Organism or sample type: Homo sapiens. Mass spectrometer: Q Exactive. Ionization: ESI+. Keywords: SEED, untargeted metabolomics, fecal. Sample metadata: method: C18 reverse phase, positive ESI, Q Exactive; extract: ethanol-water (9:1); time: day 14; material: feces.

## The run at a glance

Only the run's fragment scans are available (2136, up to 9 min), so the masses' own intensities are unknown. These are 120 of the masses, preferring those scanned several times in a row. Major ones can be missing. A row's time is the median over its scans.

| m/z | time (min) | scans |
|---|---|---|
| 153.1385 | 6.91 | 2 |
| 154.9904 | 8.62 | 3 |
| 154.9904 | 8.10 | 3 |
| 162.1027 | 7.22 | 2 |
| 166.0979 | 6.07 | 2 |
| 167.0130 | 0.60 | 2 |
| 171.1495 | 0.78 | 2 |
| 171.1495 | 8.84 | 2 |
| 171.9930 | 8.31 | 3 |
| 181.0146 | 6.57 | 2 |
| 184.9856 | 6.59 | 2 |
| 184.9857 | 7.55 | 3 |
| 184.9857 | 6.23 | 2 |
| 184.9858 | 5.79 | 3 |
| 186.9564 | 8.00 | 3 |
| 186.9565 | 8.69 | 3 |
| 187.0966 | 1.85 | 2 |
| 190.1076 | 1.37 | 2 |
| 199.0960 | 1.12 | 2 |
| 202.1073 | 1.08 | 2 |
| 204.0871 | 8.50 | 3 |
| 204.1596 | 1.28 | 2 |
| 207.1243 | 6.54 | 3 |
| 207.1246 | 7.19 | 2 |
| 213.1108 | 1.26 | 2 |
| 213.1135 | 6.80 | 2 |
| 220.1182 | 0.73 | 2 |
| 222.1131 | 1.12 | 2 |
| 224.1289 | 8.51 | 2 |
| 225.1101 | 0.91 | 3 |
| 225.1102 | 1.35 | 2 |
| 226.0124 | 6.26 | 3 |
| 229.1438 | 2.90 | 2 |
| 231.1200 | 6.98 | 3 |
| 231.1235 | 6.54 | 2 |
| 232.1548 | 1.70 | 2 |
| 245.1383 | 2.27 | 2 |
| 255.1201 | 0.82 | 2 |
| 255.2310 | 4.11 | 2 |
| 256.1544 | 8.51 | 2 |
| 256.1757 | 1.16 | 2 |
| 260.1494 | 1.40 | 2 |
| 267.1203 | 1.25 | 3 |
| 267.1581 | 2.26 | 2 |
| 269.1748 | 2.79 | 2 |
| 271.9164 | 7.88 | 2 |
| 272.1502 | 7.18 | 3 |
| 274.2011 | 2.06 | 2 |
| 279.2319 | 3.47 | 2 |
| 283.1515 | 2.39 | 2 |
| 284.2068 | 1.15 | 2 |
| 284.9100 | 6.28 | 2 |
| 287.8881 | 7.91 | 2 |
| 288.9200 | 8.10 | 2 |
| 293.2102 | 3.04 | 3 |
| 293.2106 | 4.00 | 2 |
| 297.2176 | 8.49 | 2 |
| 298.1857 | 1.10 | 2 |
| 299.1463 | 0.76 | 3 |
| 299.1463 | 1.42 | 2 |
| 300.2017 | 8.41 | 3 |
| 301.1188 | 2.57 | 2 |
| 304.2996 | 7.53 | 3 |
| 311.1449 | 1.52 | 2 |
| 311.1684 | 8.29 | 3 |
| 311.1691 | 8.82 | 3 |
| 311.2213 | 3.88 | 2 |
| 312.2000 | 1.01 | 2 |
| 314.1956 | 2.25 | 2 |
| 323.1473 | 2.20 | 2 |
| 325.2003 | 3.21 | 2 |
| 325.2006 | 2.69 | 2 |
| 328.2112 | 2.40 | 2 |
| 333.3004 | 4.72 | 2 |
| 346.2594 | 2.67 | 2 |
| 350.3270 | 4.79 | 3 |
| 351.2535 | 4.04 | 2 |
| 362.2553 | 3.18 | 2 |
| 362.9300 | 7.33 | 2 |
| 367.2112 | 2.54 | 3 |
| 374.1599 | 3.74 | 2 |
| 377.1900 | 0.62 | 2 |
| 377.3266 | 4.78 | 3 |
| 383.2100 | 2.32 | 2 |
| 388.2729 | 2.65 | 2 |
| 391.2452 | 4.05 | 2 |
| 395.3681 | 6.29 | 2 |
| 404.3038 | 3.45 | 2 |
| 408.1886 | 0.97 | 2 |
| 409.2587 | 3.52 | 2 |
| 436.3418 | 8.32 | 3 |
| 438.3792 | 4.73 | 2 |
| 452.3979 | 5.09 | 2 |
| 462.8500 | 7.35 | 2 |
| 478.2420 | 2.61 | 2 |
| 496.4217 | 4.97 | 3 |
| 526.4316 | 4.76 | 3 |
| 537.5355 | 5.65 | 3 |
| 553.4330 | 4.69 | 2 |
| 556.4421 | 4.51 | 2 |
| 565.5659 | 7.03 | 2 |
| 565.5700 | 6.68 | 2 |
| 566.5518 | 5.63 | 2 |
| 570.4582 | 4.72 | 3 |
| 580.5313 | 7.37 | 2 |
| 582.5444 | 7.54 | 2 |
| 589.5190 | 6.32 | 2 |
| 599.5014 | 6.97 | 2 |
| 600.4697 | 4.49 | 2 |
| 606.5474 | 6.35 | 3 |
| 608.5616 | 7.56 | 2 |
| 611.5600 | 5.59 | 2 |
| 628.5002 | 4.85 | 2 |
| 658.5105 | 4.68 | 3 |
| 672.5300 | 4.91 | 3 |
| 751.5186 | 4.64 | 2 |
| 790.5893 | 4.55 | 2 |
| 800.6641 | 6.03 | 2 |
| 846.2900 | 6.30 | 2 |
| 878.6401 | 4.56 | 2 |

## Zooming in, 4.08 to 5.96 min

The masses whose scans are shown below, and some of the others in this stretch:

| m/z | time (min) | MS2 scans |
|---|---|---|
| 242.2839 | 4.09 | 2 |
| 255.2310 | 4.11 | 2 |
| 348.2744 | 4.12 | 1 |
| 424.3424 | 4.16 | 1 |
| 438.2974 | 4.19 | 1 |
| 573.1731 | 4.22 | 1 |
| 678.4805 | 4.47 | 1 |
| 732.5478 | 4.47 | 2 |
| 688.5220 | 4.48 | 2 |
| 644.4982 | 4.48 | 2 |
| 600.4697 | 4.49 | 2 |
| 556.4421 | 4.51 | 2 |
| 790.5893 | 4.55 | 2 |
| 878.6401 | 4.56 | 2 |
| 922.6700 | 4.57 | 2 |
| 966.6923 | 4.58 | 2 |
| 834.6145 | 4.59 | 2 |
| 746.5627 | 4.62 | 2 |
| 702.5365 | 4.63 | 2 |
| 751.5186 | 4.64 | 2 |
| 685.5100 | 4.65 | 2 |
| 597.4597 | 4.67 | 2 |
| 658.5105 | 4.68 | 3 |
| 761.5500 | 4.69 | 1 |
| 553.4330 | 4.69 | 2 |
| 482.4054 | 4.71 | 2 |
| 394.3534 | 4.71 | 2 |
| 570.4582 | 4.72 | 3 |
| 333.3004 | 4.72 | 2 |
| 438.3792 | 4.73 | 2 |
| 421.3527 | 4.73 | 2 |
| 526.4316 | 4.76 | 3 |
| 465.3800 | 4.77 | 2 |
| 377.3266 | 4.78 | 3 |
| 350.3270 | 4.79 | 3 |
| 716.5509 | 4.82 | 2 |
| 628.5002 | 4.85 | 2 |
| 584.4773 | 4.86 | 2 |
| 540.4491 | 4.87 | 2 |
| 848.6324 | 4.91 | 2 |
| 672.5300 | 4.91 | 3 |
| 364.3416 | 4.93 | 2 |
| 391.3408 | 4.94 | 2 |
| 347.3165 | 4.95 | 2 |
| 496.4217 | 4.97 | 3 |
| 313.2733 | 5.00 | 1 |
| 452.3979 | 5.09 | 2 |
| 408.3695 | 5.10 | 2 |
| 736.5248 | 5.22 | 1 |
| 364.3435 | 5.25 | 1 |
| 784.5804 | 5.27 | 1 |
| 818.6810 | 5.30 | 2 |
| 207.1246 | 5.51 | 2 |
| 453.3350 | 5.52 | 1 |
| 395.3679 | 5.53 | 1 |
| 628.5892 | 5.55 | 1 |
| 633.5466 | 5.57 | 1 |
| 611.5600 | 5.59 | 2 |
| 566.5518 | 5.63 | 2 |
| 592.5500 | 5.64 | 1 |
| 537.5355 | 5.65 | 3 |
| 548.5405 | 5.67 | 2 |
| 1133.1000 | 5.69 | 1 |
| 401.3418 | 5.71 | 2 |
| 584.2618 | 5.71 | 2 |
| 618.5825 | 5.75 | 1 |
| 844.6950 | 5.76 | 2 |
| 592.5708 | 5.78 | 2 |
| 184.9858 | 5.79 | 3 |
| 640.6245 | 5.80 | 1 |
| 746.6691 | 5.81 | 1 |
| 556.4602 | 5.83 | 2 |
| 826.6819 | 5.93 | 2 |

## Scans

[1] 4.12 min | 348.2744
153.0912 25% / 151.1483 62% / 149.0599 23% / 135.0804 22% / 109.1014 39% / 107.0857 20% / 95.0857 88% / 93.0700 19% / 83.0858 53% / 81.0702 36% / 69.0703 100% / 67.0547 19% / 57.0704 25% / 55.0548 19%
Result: Ion C18H38NO5+, likely [M+NH4]+ of C18H34O5; structure open. (p = 0.96).
Fragment ions: 55.0548: C4H7+; 57.0704: C4H9+; 67.0547: C5H7+; 69.0703: C5H9+; 81.0702: C6H9+; 83.0858: C6H11+; 93.0700: C7H9+; 95.0857: C7H11+; 107.0857: C8H11+; 109.1014: C8H13+; 135.0804: C9H11O+; 149.0599: C9H9O2+; 151.1483: C11H19+; 153.0912: C9H13O2+

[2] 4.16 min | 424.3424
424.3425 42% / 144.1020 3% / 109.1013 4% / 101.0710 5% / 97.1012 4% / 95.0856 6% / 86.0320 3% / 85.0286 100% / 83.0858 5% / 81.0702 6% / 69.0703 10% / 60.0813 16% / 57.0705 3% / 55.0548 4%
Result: Ion formula C25H46NO4+; adduct and structure open. (p = 1.00).
Fragment ions: 60.0813: C3H10N+; 69.0703: C5H9+; 81.0702: C6H9+; 83.0858: C6H11+; 85.0286: C4H5O2+; 95.0856: C7H11+; 97.1012: C7H13+; 109.1013: C8H13+; 424.3425: precursor

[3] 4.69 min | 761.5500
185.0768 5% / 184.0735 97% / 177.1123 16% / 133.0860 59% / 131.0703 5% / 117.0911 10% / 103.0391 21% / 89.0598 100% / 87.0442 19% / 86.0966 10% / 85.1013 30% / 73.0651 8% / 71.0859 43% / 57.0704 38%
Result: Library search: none. No formula scored well. Fragments with one fitting formula: 103.0391 C4H7O3+, 89.0598 C4H9O2+, 87.0442 C4H7O2+, 86.0966 C5H12N+, 85.1013 C6H13+, 71.0859 C5H11+, 57.0704 C4H9+. Commonly read as 89.0598 (polyethylene glycol unit), though other structures fit.

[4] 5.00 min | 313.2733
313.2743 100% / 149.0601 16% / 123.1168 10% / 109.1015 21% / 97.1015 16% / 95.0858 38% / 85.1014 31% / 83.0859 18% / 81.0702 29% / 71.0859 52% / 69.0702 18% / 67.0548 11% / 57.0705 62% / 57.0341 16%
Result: Ion formula C19H37O3+; adduct and structure open. (p = 1.00).
Fragment ions: 57.0341: C3H5O+; 57.0705: C4H9+; 67.0548: C5H7+; 69.0702: C5H9+; 71.0859: C5H11+; 81.0702: C6H9+; 83.0859: C6H11+; 85.1014: C6H13+; 95.0858: C7H11+; 97.1015: C7H13+; 109.1015: C8H13+; 123.1168: C9H15+; 313.2743: precursor

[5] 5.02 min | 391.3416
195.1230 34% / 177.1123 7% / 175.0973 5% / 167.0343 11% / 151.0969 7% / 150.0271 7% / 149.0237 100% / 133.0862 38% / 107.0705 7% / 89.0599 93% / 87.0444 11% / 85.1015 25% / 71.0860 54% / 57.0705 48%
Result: Ion C22H47O5+, likely [M+H]+ of C22H46O5; structure open. (p = 0.98).
Fragment ions: 57.0705: C4H9+; 71.0860: C5H11+; 85.1015: C6H13+; 87.0444: C4H7O2+; 107.0705: C4H11O3+; 151.0969: C6H15O4+; 175.0973: C8H15O4+; 195.1230: C8H19O5+
Possible structures for C22H46O5 [M+H]+ (probability): 46% 2-[2-[2-(2-tetradecoxyethoxy)ethoxy]ethoxy]ethanol, CCCCCCCCCCCCCCOCCOCCOCCOCCO; 54% not listed

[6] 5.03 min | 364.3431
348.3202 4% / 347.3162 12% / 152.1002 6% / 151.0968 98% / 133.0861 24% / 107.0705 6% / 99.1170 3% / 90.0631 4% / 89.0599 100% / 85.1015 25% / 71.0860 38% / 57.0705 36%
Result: Tentatively 2-[2-(2-tetradecoxyethoxy)ethoxy]ethanol, CCCCCCCCCCCCCCOCCOCCOCCO or a related isomer (C20H42O4, [M+NH4]+). (p = 0.70). Class: Organooxygen compounds.
Fragment ions: 57.0705: C4H9+; 71.0860: C5H11+; 85.1015: C6H13+; 107.0705: C4H11O3+; 151.0968: C6H15O4+; 347.3162: C20H43O4+

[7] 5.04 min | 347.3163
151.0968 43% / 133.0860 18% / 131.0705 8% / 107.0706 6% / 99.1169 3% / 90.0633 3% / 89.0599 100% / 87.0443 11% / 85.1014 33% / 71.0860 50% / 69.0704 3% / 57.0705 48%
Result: Elutes with scan 6, and together they fit one molecule, C20H42O4, as [M+NH4]+ there and [M+H]+ here. [M+H]+ of C20H42O4; probably 2-[2-(2-tetradecoxyethoxy)ethoxy]ethanol, CCCCCCCCCCCCCCOCCOCCOCCO or a near isomer. (p = 0.71). Class: Organooxygen compounds.
Fragment ions: 57.0705: C4H9+; 71.0860: C5H11+; 85.1014: C6H13+; 87.0443: C4H7O2+; 107.0706: C4H11O3+; 131.0705: C6H11O3+; 151.0968: C6H15O4+

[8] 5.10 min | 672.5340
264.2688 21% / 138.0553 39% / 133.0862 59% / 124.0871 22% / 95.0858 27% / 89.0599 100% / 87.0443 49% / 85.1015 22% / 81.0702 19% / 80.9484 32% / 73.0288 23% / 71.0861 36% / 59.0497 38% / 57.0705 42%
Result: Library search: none. No formula scored well. Fragments with one fitting formula: 95.0858 C7H11+, 89.0599 C4H9O2+, 87.0443 C4H7O2+, 85.1015 C6H13+, 81.0702 C6H9+, 73.0288 C3H5O2+, 71.0861 C5H11+, 59.0497 C3H7O+, 57.0705 C4H9+. Commonly read as 89.0599 (polyethylene glycol unit), though other structures fit.

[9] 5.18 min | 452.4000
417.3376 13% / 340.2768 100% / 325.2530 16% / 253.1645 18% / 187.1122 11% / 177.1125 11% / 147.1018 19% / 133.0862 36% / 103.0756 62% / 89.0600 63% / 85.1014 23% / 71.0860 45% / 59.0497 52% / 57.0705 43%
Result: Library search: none. No formula scored well. Fragments with one fitting formula: 89.0600 C4H9O2+, 85.1014 C6H13+, 71.0860 C5H11+, 59.0497 C3H7O+, 57.0705 C4H9+. Commonly read as 89.0600 (polyethylene glycol unit), though other structures fit.

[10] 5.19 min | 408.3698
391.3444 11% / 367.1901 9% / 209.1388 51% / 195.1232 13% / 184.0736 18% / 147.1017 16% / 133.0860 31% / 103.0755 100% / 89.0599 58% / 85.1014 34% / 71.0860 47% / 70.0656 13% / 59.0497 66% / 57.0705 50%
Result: Tentatively 1-[2-[2-[2-(2-methoxyethoxy)ethoxy]ethoxy]ethoxy]tridecane, CCCCCCCCCCCCCOCCOCCOCCOCCOC or a related isomer (C22H46O5, [M+NH4]+). (p = 0.70).
Fragment ions: 57.0705: C4H9+; 59.0497: C3H7O+; 71.0860: C5H11+; 85.1014: C6H13+; 103.0755: C5H11O2+; 147.1017: C7H15O3+; 195.1232: C8H19O5+; 209.1388: C9H21O5+; 391.3444: C22H47O5+

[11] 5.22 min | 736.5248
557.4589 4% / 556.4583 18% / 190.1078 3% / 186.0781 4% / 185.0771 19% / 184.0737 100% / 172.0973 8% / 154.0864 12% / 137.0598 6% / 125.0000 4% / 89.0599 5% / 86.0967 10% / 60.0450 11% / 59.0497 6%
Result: ether phosphatidylcholine; PC O-34:6; C42H74NO7P; [M+H]+.
Fragment ions: 59.0497: C3H7O+; 60.0450: C2H6NO+; 86.0967: C5H12N+; 137.0598: C8H9O2+; 154.0864: C8H12NO2+; 172.0973: C8H14NO3+; 184.0737: C5H15NO4P+

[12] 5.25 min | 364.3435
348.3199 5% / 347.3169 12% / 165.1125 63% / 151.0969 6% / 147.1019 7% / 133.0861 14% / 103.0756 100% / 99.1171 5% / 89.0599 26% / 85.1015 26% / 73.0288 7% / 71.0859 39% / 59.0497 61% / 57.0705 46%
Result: Tentatively 1-[2-[2-(2-methoxyethoxy)ethoxy]ethoxy]tridecane, CCCCCCCCCCCCCOCCOCCOCCOC or a related isomer (C20H42O4, [M+NH4]+). (p = 0.61). Class: Organooxygen compounds.
Fragment ions: 57.0705: C4H9+; 59.0497: C3H7O+; 71.0859: C5H11+; 73.0288: C3H5O2+; 85.1015: C6H13+; 99.1171: C7H15+; 103.0756: C5H11O2+; 147.1019: C7H15O3+; 151.0969: C6H15O4+; 165.1125: C7H17O4+; 347.3169: C20H43O4+

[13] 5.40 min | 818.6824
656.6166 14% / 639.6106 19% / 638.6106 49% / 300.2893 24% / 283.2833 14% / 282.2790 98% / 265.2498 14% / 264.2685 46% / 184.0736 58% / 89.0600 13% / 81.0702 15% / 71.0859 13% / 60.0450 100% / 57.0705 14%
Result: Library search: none. No formula scored well. Fragments with one fitting formula: 89.0600 C4H9O2+, 81.0702 C6H9+, 71.0859 C5H11+, 60.0450 C2H6NO+, 57.0705 C4H9+.

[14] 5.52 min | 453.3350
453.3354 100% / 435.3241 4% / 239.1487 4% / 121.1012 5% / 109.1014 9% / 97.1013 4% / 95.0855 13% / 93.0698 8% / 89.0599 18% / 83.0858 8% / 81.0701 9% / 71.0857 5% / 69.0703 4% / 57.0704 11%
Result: Ion formula C30H45O3+; adduct and structure open. This scan alone may not settle the call. (p = 0.92).
Fragment ions: 57.0704: C4H9+; 69.0703: C5H9+; 71.0857: C5H11+; 81.0701: C6H9+; 83.0858: C6H11+; 93.0698: C7H9+; 95.0855: C7H11+; 97.1013: C7H13+; 109.1014: C8H13+; 121.1012: C9H13+; 435.3241: C30H43O2+; 453.3354: precursor

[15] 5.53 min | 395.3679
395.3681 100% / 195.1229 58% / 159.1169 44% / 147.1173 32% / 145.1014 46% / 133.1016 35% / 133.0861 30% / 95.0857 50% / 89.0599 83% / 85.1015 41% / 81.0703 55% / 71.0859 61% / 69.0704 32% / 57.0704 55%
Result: Best ion formula, uncertain: C29H47+. (p = 0.57).
Fragment ions: 57.0704: C4H9+; 69.0704: C5H9+; 71.0859: C5H11+; 81.0703: C6H9+; 85.1015: C6H13+; 95.0857: C7H11+; 133.1016: C10H13+; 145.1014: C11H13+; 147.1173: C11H15+; 159.1169: C12H15+; 395.3681: precursor

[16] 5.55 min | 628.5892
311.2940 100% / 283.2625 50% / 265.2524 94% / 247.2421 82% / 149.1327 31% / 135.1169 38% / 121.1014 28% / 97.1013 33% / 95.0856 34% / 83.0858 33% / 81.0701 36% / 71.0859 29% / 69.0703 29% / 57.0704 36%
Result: Ion formula C38H78NO5+; adduct and structure open. (p = 0.97).
Fragment ions: 57.0704: C4H9+; 69.0703: C5H9+; 71.0859: C5H11+; 81.0701: C6H9+; 83.0858: C6H11+; 95.0856: C7H11+; 97.1013: C7H13+; 121.1014: C9H13+; 135.1169: C10H15+; 149.1327: C11H17+; 247.2421: C18H31+; 265.2524: C18H33O+; 283.2625: C18H35O2+; 311.2940: C20H39O2+

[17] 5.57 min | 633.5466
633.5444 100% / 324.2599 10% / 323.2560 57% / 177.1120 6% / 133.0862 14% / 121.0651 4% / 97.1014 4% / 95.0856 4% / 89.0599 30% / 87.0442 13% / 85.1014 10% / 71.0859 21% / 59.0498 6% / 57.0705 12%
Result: Best ion formula, uncertain: C38H74NaO5+. This ion alone may not settle the call. (p = 0.50).
Fragment ions: 57.0705: C4H9+; 59.0498: C3H7O+; 71.0859: C5H11+; 85.1014: C6H13+; 87.0442: C4H7O2+; 95.0856: C7H11+; 97.1014: C7H13+; 121.0651: C8H9O+; 323.2560: C18H36NaO3+; 633.5444: precursor

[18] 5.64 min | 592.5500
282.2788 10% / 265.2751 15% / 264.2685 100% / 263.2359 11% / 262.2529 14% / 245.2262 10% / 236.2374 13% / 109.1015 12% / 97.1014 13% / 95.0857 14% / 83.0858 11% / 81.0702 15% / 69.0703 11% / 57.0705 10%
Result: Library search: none. Ranked ion formulas (unconfirmed): C38H74NOS+, score 0.08. Fragments with one fitting formula: 109.1015 C8H13+, 97.1014 C7H13+, 95.0857 C7H11+, 83.0858 C6H11+, 81.0702 C6H9+, 69.0703 C5H9+, 57.0705 C4H9+.

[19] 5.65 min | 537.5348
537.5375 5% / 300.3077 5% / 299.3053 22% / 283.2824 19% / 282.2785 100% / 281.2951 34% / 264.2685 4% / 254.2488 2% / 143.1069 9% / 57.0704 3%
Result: Tentatively N-[2-(hexadecanoylamino)ethyl]hexadecanamide, CCCCCCCCCCCCCCCC(=O)NCCNC(=O)CCCCCCCCCCCCCCC or a related isomer (C34H68N2O2, [M+H]+). (p = 0.68).
Fragment ions: 143.1069: C8H15O2+; 264.2685: C18H34N+; 281.2951: C18H37N2+; 282.2785: C18H36NO+; 299.3053: C18H39N2O+; 537.5375: precursor

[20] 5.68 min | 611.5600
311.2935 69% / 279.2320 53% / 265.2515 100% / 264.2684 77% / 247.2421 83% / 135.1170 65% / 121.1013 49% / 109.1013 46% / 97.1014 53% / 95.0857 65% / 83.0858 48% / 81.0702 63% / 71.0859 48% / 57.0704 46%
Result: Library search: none. No formula scored well. Fragments with one fitting formula: 135.1170 C10H15+, 121.1013 C9H13+, 109.1013 C8H13+, 97.1014 C7H13+, 95.0857 C7H11+, 83.0858 C6H11+, 81.0702 C6H9+, 71.0859 C5H11+, 57.0704 C4H9+.

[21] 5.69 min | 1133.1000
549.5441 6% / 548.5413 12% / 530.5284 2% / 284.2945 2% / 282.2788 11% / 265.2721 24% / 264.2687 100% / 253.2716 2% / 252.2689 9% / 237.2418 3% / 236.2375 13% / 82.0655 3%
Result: Best ion formula, uncertain: C72H143N2O6+. What was isolated is the M+1 isotope of that ion. (p = 0.78)

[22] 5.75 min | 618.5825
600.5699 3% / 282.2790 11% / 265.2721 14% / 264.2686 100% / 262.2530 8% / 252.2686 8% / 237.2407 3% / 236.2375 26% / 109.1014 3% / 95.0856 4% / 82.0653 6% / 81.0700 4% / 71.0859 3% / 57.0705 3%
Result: Fragments are those of a ceramide. Mass fits Cer 18:1;O2/22:2, C40H75NO3, as [M+H]+.
Fragment ions: 81.0700: C6H9+; 82.0653: C5H8N+; 95.0856: C7H11+; 236.2375: C16H30N+; 252.2686: C17H34N+; 262.2530: C18H32N+; 264.2686: C18H34N+; 282.2790: C18H36NO+

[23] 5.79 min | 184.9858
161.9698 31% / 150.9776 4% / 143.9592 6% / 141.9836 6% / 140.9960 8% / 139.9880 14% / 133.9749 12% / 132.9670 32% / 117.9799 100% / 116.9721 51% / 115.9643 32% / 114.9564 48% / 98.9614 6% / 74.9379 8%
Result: Likely inorganic or metal-containing ion. (p = 0.80)

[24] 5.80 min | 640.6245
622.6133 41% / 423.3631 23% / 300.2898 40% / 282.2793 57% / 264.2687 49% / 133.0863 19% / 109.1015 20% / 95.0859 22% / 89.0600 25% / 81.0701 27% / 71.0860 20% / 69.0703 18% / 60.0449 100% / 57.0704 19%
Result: Ion formula C40H82NO4+; adduct and structure open. (p = 1.00).
Fragment ions: 57.0704: C4H9+; 60.0449: C2H6NO+; 69.0703: C5H9+; 71.0860: C5H11+; 81.0701: C6H9+; 95.0859: C7H11+; 109.1015: C8H13+; 264.2687: C18H34N+; 282.2793: C18H36NO+; 300.2898: C18H38NO2+; 622.6133: C40H80NO3+

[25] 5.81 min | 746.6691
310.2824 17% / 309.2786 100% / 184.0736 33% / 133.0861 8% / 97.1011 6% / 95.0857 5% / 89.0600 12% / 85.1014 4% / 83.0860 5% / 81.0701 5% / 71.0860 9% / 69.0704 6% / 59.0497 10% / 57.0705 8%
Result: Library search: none. No formula scored well. Fragments with one fitting formula: 97.1011 C7H13+, 95.0857 C7H11+, 89.0600 C4H9O2+, 81.0701 C6H9+, 71.0860 C5H11+, 69.0704 C5H9+, 59.0497 C3H7O+, 57.0705 C4H9+.

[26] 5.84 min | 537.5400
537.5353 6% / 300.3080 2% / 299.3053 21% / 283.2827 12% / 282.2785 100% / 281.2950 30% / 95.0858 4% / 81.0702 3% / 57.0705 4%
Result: [M+H]+ of C34H68N2O2; probably N-[2-(hexadecanoylamino)ethyl]hexadecanamide, CCCCCCCCCCCCCCCC(=O)NCCNC(=O)CCCCCCCCCCCCCCC or a near isomer. (p = 0.71).
Fragment ions: 57.0705: C4H9+; 95.0858: C7H11+; 281.2950: C18H37N2+; 282.2785: C18H36NO+; 299.3053: C18H39N2O+; 537.5353: precursor

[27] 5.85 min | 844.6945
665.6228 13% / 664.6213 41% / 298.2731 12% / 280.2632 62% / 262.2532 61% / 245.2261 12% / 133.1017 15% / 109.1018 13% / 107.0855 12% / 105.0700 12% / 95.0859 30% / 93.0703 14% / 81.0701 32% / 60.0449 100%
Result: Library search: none. No formula scored well. Fragments with one fitting formula: 133.1017 C10H13+, 109.1018 C8H13+, 107.0855 C8H11+, 105.0700 C8H9+, 95.0859 C7H11+, 93.0703 C7H9+, 81.0701 C6H9+, 60.0449 C2H6NO+.

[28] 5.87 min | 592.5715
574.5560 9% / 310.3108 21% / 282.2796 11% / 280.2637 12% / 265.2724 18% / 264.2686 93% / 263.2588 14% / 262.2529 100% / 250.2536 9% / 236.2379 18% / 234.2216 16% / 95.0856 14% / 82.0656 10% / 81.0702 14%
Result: Tentatively the lipid Cer 38:2;O2 (C38H73NO3, [M+H]+). (p = 0.65).
Fragment ions: 81.0702: C6H9+; 82.0656: C5H8N+; 95.0856: C7H11+; 234.2216: C16H28N+; 236.2379: C16H30N+; 250.2536: C17H32N+; 262.2529: C18H32N+; 264.2686: C18H34N+; 280.2637: C18H34NO+; 282.2796: C18H36NO+; 310.3108: C20H40NO+; 574.5560: C38H72NO2+

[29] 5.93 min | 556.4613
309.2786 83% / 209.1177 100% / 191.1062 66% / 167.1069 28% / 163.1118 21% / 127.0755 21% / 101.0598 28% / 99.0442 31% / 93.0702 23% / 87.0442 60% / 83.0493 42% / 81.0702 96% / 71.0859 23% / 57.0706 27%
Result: Ion C32H62NO6+, likely [M+NH4]+ of C32H58O6; structure open. (p = 0.82).
Fragment ions: 57.0706: C4H9+; 71.0859: C5H11+; 81.0702: C6H9+; 83.0493: C5H7O+; 87.0442: C4H7O2+; 93.0702: C7H9+; 99.0442: C5H7O2+; 101.0598: C5H9O2+; 127.0755: C7H11O2+; 163.1118: C11H15O+; 167.1069: C10H15O2+; 191.1062: C12H15O2+; 209.1177: C12H17O3+; 309.2786: C20H37O2+

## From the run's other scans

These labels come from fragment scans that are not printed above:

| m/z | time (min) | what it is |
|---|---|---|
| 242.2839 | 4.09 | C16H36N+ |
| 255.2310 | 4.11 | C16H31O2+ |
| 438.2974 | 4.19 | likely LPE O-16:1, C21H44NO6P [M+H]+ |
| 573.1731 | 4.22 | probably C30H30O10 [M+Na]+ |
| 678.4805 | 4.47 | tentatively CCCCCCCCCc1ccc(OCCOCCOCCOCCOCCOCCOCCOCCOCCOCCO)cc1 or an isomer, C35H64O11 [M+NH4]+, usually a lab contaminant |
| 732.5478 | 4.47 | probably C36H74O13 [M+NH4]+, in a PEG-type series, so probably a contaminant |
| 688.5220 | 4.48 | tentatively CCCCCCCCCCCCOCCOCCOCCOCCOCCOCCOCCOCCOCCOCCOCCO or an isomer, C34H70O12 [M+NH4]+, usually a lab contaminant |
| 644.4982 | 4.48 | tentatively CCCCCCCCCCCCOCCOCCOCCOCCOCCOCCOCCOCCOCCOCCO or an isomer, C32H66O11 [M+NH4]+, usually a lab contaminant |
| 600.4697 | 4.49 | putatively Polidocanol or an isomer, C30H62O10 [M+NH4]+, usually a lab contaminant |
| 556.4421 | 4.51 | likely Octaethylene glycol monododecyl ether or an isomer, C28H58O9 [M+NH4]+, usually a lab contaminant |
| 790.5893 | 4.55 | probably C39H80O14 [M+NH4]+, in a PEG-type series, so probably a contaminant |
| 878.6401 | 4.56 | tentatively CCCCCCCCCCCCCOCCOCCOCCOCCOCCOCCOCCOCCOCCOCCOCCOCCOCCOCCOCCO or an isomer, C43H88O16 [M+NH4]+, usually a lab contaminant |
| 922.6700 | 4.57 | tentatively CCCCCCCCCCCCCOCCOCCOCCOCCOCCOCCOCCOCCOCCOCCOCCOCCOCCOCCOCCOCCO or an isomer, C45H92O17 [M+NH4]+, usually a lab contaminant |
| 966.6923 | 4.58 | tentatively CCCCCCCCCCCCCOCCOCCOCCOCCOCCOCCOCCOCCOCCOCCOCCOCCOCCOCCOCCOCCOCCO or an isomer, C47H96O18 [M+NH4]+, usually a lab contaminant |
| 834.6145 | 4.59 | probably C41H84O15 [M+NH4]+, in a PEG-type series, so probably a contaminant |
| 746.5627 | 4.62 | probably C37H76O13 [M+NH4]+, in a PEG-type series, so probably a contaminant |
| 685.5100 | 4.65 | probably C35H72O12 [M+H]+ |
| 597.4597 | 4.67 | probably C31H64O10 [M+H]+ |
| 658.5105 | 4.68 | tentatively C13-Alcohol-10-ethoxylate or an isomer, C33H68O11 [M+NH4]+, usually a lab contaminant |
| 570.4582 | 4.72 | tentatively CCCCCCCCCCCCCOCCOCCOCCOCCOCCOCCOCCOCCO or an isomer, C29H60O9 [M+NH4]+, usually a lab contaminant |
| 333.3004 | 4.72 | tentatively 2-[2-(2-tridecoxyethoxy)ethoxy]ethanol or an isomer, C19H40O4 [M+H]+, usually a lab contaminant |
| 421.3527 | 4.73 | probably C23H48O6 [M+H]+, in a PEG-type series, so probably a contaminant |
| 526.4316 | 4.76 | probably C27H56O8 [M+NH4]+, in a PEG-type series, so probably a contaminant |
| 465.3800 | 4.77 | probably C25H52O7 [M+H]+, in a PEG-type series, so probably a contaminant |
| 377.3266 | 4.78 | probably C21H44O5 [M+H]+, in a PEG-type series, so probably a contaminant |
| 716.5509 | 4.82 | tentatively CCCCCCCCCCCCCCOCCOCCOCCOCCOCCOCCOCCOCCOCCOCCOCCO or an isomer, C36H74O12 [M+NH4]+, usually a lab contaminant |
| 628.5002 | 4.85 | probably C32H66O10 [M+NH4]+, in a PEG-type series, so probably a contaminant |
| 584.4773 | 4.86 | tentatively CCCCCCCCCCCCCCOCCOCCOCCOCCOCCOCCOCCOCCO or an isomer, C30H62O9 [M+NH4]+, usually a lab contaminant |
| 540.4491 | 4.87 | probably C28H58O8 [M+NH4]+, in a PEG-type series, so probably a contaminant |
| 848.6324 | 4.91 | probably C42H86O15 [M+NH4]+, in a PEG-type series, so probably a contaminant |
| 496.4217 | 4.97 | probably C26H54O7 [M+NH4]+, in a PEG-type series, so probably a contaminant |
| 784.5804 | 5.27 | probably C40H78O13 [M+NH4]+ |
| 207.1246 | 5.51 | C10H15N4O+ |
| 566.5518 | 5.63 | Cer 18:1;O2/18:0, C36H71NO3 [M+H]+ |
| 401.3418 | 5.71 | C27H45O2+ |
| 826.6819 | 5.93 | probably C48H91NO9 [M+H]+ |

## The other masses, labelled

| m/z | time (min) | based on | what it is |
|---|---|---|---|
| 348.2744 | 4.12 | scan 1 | probably C18H34O5 [M+NH4]+ |
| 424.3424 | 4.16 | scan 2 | C25H46NO4+ |
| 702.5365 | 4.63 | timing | probably [M+NH4]+ of the molecule that gives 685.5100 (C35H72O12) |
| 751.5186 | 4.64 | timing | probably [M+Na]+ of the molecule that gives 746.5627 (C37H76O13), in a PEG-type series, so probably a contaminant |
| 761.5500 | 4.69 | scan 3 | unassigned |
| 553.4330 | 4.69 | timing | probably [M+H]+ of the molecule that gives 570.4582 (tentatively CCCCCCCCCCCCCOCCOCCOCCOCCOCCOCCOCCOCCO or an isomer), usually a lab contaminant |
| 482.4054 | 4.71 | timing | probably [M+NH4]+ of the molecule that gives 465.3800 (C25H52O7), in a PEG-type series, so probably a contaminant |
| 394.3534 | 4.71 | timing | probably [M+NH4]+ of the molecule that gives 377.3266 (C21H44O5), in a PEG-type series, so probably a contaminant |
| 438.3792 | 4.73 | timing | probably [M+NH4]+ of the molecule that gives 421.3527 (C23H48O6), in a PEG-type series, so probably a contaminant |
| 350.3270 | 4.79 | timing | probably [M+NH4]+ of the molecule that gives 333.3004 (tentatively 2-[2-(2-tridecoxyethoxy)ethoxy]ethanol or an isomer), usually a lab contaminant |
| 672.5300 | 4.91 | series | likely a PEG-type polymer or detergent, one of a series with steps of C2H4O |
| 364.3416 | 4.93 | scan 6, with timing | probably [M+NH4]+ of the molecule that gives 347.3165 (likely 2-[2-(2-tetradecoxyethoxy)ethoxy]ethanol or an isomer), usually a lab contaminant |
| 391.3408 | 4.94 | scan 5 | probably C22H46O5 [M+H]+ |
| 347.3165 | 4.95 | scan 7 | likely 2-[2-(2-tetradecoxyethoxy)ethoxy]ethanol or an isomer, C20H42O4 [M+H]+, usually a lab contaminant |
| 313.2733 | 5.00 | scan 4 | C19H37O3+ |
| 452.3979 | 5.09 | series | likely a PEG-type polymer or detergent, one of a series with steps of C2H4O |
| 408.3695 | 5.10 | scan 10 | tentatively 1-[2-[2-[2-(2-methoxyethoxy)ethoxy]ethoxy]ethoxy]tridecane or an isomer, C22H46O5 [M+NH4]+, usually a lab contaminant |
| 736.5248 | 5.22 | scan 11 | PC O-34:6, C42H74NO7P [M+H]+ |
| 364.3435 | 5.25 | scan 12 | tentatively 1-[2-[2-(2-methoxyethoxy)ethoxy]ethoxy]tridecane or an isomer, C20H42O4 [M+NH4]+, usually a lab contaminant |
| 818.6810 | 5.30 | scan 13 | unassigned |
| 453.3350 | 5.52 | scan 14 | probably C30H45O3+ |
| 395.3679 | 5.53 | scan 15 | tentatively C29H47+ |
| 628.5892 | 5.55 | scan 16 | C38H78NO5+ |
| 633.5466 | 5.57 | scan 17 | tentatively C38H74NaO5+ |
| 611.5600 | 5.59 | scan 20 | unassigned |
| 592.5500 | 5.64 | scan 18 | unassigned |
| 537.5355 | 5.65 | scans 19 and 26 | likely N-[2-(hexadecanoylamino)ethyl]hexadecanamide or an isomer, C34H68N2O2 [M+H]+, usually a lab contaminant |
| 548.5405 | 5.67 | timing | probably [M+H-H2O]+ of the molecule that gives 566.5518 (Cer 18:1;O2/18:0) |
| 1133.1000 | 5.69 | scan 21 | perhaps an isotope peak of C72H143N2O6+ |
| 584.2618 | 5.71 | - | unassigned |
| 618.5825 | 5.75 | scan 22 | Cer 18:1;O2/22:2, C40H75NO3 [M+H]+ |
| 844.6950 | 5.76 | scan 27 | unassigned |
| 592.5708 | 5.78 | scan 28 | tentatively Cer 38:2;O2, C38H73NO3 [M+H]+ |
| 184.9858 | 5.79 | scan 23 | probably an inorganic or metal-containing ion |
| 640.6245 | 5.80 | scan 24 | C40H82NO4+ |
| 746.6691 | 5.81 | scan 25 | unassigned |
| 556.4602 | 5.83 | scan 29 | probably C32H58O6 [M+NH4]+ |

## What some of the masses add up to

- At 4.62 min, 2 masses probably come from one molecule, C37H76O13, in a PEG-type series, so probably a contaminant: 746.5627 [M+NH4]+ and 751.5186 [M+Na]+.
- At 4.65 min, 2 masses probably come from one molecule, C35H72O12: 685.5100 [M+H]+ and 702.5365 [M+NH4]+.
- At 4.72 min, 2 masses probably come from one molecule, tentatively CCCCCCCCCCCCCOCCOCCOCCOCCOCCOCCOCCOCCO or an isomer (C29H60O9), usually a lab contaminant: 570.4582 [M+NH4]+ and 553.4330 [M+H]+.
- At 4.72 min, 2 masses probably come from one molecule, tentatively 2-[2-(2-tridecoxyethoxy)ethoxy]ethanol or an isomer (C19H40O4), usually a lab contaminant: 333.3004 [M+H]+ and 350.3270 [M+NH4]+.
- At 4.73 min, 2 masses probably come from one molecule, C23H48O6, in a PEG-type series, so probably a contaminant: 421.3527 [M+H]+ and 438.3792 [M+NH4]+.
- At 4.77 min, 2 masses probably come from one molecule, C25H52O7, in a PEG-type series, so probably a contaminant: 465.3800 [M+H]+ and 482.4054 [M+NH4]+.
- At 4.78 min, 2 masses probably come from one molecule, C21H44O5, in a PEG-type series, so probably a contaminant: 377.3266 [M+H]+ and 394.3534 [M+NH4]+.
- At 4.95 min, 2 masses probably come from one molecule, likely 2-[2-(2-tetradecoxyethoxy)ethoxy]ethanol or an isomer (C20H42O4), usually a lab contaminant: 347.3165 [M+H]+ and 364.3416 [M+NH4]+.
- At 5.63 min, 2 masses probably come from one molecule, Cer 18:1;O2/18:0 (C36H71NO3): 566.5518 [M+H]+ and 548.5405 [M+H-H2O]+.